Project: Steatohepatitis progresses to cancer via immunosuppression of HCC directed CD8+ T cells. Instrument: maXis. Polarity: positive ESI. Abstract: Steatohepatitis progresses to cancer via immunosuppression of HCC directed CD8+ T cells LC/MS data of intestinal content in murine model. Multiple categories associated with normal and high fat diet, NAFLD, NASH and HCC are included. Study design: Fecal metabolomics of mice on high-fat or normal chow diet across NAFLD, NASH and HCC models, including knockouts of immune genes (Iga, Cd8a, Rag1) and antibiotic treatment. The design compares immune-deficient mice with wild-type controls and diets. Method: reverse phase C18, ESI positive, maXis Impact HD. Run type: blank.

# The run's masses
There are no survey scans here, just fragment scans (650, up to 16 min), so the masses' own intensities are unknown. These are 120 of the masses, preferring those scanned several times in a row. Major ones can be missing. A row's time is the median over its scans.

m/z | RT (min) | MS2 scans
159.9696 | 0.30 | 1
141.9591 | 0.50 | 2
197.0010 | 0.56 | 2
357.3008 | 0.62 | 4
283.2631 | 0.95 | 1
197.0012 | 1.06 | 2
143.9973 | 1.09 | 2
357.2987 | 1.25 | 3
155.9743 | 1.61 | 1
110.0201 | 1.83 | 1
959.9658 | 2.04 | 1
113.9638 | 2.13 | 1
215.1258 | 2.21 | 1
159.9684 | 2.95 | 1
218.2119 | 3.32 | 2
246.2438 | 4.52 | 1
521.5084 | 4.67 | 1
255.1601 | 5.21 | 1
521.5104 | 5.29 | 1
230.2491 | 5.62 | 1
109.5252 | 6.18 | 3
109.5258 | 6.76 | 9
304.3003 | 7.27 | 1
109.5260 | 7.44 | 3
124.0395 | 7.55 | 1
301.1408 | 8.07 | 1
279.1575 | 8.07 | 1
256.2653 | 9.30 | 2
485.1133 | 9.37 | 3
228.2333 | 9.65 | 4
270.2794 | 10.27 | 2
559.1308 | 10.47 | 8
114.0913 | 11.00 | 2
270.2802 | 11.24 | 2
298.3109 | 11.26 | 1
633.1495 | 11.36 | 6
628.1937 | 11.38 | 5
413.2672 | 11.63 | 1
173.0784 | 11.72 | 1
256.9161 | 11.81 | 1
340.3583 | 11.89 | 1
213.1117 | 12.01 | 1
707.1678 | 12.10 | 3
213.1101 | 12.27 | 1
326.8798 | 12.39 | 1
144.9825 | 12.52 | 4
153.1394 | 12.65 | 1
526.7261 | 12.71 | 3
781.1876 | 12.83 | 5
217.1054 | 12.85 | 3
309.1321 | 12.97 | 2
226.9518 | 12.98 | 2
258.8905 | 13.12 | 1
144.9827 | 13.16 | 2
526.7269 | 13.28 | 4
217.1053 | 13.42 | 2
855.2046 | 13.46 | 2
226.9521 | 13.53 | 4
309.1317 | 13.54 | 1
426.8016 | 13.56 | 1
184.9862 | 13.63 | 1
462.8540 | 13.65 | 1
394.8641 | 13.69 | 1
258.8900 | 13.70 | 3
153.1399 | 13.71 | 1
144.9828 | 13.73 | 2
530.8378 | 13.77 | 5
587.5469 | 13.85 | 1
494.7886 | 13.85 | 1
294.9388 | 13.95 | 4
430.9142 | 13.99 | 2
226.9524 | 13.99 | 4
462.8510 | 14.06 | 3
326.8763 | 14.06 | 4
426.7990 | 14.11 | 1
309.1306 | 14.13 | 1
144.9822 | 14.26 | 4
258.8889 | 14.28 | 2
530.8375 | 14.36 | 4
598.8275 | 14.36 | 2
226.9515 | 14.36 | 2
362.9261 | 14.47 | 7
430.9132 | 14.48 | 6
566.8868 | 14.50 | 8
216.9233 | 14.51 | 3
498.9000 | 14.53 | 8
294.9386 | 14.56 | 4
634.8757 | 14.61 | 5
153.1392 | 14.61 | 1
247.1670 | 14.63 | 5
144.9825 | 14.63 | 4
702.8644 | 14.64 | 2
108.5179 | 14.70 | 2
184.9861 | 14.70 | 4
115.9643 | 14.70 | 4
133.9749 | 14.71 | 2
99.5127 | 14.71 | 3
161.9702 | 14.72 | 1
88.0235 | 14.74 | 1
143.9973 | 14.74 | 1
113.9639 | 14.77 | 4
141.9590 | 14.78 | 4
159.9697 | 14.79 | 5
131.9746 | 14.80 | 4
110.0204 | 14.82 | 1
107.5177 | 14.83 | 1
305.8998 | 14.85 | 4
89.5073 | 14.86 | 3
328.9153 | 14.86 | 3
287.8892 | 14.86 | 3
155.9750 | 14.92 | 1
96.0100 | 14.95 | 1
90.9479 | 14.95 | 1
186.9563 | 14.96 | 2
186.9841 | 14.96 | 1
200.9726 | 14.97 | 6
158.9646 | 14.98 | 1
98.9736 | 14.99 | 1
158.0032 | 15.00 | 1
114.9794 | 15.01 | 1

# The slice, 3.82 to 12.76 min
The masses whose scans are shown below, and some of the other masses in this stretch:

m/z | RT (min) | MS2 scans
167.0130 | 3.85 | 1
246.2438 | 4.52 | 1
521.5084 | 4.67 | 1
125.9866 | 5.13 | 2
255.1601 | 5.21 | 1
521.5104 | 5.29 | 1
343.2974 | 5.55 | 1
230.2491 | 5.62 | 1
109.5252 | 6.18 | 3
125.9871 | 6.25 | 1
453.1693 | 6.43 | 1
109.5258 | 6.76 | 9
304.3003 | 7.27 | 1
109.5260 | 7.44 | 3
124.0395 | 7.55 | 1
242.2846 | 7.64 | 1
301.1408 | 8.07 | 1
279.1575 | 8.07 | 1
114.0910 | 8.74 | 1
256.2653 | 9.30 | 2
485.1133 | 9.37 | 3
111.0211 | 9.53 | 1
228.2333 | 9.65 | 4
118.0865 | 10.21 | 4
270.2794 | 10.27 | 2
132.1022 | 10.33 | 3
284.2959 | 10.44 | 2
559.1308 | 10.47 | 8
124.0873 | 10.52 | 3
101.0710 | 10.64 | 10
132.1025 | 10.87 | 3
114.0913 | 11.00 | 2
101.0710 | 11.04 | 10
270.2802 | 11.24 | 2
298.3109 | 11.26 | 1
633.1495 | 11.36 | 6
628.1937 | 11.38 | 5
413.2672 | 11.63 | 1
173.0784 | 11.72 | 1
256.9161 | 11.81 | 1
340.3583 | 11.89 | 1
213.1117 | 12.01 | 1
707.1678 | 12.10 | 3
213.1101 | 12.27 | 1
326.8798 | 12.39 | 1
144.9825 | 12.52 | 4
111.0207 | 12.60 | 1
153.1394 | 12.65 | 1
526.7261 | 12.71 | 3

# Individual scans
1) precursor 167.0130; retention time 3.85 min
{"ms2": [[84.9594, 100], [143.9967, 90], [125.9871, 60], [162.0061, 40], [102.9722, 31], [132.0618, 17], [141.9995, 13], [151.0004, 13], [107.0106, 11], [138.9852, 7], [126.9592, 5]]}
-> Reads as inorganic or metal-containing ion.

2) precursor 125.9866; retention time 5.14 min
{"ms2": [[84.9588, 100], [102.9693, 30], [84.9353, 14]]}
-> Reads as inorganic or metal-containing ion.

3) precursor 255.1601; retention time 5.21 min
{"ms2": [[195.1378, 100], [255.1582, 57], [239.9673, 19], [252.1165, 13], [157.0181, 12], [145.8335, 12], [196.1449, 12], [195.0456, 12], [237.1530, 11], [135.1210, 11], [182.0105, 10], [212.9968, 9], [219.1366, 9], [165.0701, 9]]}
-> Ranked ion formulas (unconfirmed): C14H23O4+, score 0.17. Mass differences fit C2H4O2 to 195.1378.

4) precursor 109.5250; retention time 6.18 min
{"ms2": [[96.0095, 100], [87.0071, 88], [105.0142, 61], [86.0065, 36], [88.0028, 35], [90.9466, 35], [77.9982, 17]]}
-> No annotation.

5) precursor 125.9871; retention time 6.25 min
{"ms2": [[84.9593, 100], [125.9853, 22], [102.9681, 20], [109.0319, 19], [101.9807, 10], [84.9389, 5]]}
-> Reads as inorganic or metal-containing ion.

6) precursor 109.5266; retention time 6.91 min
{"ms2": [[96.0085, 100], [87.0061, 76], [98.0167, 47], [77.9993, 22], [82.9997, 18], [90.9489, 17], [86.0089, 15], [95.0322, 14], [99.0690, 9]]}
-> Not annotated.

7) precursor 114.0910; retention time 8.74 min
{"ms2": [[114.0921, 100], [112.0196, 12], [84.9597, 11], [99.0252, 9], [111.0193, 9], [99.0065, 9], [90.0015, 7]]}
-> Ion formula probably C6H12NO+.

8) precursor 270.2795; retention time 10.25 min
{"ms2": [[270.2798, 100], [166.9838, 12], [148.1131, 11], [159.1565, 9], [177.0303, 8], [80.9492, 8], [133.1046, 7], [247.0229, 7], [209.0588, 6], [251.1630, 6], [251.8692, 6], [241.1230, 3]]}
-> Ion formula probably C17H36NO+. This scan alone may not settle the call.

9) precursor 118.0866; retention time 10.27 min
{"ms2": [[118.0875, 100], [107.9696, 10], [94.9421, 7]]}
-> The ion is C5H12NO2+. This scan alone may not settle the call.

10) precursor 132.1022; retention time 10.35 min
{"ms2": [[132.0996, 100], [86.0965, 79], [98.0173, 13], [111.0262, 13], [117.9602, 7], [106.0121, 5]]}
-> Ranked ion formulas (unconfirmed): C6H14NO2+, score 0.11. Mass differences fit CH2O2 to 86.0965.

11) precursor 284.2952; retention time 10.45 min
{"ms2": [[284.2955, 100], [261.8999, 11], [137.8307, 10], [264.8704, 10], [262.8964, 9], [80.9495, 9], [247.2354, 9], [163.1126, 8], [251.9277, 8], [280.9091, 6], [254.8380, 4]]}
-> Ion formula probably C18H38NO+.

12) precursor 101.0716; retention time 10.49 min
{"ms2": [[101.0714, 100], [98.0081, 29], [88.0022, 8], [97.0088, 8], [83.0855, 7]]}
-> The ion is C4H9N2O+. This scan alone may not settle the call.

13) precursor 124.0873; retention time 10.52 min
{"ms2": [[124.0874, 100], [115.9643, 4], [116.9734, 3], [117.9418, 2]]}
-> Ion formula probably C6H10N3+. This scan alone may not settle the call.

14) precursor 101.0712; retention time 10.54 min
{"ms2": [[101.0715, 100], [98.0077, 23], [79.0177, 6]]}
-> The ion is C4H9N2O+. This scan alone may not settle the call.

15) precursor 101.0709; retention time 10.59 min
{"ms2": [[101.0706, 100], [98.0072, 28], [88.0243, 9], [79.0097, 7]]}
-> Ion formula probably C4H9N2O+.

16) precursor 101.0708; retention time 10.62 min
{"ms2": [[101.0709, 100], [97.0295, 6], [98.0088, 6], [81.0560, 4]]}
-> Ion C4H9N2O+, likely [M+H]+ of C4H8N2O; structure open.

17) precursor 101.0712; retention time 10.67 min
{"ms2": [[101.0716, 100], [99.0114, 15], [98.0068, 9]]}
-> Ion formula probably C4H9N2O+. This scan alone may not settle the call.

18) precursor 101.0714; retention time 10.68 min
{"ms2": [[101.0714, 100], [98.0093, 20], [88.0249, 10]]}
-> Ion formula probably C4H9N2O+.

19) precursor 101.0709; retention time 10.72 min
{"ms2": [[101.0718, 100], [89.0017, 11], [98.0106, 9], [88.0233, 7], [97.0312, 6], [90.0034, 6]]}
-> Ion C4H9N2O+, likely [M+H]+ of C4H8N2O; structure open.

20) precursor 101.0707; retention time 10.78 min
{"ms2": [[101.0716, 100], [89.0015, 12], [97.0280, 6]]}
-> Ion formula probably C4H9N2O+.

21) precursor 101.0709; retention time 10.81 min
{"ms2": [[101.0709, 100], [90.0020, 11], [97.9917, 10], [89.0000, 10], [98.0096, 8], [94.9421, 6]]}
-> Ion formula probably C4H9N2O+. This scan alone may not settle the call.

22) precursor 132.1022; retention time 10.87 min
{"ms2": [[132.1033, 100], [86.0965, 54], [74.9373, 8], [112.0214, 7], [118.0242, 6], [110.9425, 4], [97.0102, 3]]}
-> Ion C6H14NO2+, likely [M+H]+ of C6H13NO2; structure open. This scan alone may not settle the call.
Candidates for C6H13NO2 [M+H]+, with the chance of each:
- Leucine, CC(C)CC(N)C(=O)O 23%
- Isoleucine, CCC(C)C(N)C(=O)O 4%
- other 73%
Assigned peaks:
- 132.1033 C6H14NO2+ precursor
- 86.0965 C5H12N+ (loss of CH2O2)

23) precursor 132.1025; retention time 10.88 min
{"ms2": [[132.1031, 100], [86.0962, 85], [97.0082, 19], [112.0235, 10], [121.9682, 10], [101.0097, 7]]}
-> Ion C6H14NO2+, likely [M+H]+ of C6H13NO2; structure open. Likely class: Carboxylic acids and derivatives.
Candidates for C6H13NO2 [M+H]+, with the chance of each:
- Leucine, CC(C)CC(N)C(=O)O 26%
- Isoleucine, CCC(C)C(N)C(=O)O 4%
- other 70%
Assigned peaks:
- 132.1031 C6H14NO2+ precursor
- 86.0962 C5H12N+ (loss of CH2O2)

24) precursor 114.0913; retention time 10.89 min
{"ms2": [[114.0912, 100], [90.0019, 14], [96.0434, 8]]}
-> The ion is C6H12NO+. This ion alone may not settle the call.

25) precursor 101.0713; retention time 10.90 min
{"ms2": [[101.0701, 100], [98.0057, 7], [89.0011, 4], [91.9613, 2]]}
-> The ion is C4H9N2O+. This scan alone may not settle the call.

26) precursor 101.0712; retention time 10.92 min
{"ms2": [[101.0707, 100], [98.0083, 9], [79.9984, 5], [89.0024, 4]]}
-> The ion is C4H9N2O+. This scan alone may not settle the call.

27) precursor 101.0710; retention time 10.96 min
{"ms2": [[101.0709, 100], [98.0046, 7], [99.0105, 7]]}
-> The ion is C4H9N2O+. This scan alone may not settle the call.

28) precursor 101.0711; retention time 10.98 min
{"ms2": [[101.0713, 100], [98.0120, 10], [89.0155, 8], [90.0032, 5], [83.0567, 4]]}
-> Ion formula probably C4H9N2O+.

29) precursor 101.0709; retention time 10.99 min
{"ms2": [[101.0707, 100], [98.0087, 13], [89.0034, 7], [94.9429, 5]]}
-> The ion is C4H9N2O+. This scan alone may not settle the call.

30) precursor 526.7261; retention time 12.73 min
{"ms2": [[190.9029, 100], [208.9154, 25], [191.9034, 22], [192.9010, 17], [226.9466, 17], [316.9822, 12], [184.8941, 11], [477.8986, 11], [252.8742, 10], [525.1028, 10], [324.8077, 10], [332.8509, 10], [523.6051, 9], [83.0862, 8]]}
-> Reads as inorganic or metal-containing ion. This scan alone may not settle the call.

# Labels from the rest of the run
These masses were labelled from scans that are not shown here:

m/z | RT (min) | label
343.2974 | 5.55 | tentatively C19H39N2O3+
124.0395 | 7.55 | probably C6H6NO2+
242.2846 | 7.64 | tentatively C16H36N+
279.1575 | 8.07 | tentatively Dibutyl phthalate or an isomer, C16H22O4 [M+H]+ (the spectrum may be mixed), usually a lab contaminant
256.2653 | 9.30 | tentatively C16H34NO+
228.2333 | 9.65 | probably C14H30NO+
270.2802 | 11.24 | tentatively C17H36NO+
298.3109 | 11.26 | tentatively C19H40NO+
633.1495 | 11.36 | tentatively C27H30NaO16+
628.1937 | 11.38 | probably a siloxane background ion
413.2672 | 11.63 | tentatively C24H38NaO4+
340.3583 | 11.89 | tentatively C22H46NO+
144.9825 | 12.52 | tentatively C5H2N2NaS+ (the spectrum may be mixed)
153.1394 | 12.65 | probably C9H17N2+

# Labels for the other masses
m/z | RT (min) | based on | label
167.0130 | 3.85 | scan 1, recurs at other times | probably an inorganic or metal-containing ion (perhaps background, or a peak's tail)
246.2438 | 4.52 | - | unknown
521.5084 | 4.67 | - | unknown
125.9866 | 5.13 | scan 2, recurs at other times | probably an inorganic or metal-containing ion (perhaps background, or a peak's tail)
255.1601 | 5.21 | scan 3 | unknown
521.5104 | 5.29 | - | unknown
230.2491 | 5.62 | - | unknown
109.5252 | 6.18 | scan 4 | unknown
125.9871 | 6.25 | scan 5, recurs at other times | probably an inorganic or metal-containing ion (perhaps background, or a peak's tail)
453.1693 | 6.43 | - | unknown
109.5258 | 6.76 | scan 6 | unknown
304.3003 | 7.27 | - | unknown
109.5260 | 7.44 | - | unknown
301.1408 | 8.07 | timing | probably [M+Na]+ of the molecule that gives 279.1575 (tentatively Dibutyl phthalate or an isomer), usually a lab contaminant
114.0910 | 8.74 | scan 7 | tentatively C6H12NO+
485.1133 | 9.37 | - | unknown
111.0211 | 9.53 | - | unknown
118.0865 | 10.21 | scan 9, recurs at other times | probably C5H12NO2+ (perhaps background, or a peak's tail)
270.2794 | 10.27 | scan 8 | tentatively C17H36NO+
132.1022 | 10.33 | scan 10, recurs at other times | unknown (perhaps background, or a peak's tail)
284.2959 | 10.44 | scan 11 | tentatively C18H38NO+
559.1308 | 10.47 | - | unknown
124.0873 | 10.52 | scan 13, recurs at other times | tentatively C6H10N3+ (perhaps background, or a peak's tail)
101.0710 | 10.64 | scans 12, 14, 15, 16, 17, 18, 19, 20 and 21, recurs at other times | probably C4H8N2O [M+H]+ (perhaps background, or a peak's tail)
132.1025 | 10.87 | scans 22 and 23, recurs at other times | probably C6H13NO2 [M+H]+ (perhaps background, or a peak's tail)
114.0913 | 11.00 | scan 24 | probably C6H12NO+
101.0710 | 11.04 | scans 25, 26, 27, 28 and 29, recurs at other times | probably C4H9N2O+ (perhaps background, or a peak's tail)
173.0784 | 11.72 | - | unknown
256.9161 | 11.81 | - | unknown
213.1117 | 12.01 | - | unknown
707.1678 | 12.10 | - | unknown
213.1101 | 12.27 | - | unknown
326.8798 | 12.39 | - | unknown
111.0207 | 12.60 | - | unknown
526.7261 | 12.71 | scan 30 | probably an inorganic or metal-containing ion

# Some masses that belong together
- At 8.07 min, 2 masses probably come from one molecule, tentatively Dibutyl phthalate or an isomer (C16H22O4), usually a lab contaminant: 279.1575 [M+H]+ and 301.1408 [M+Na]+.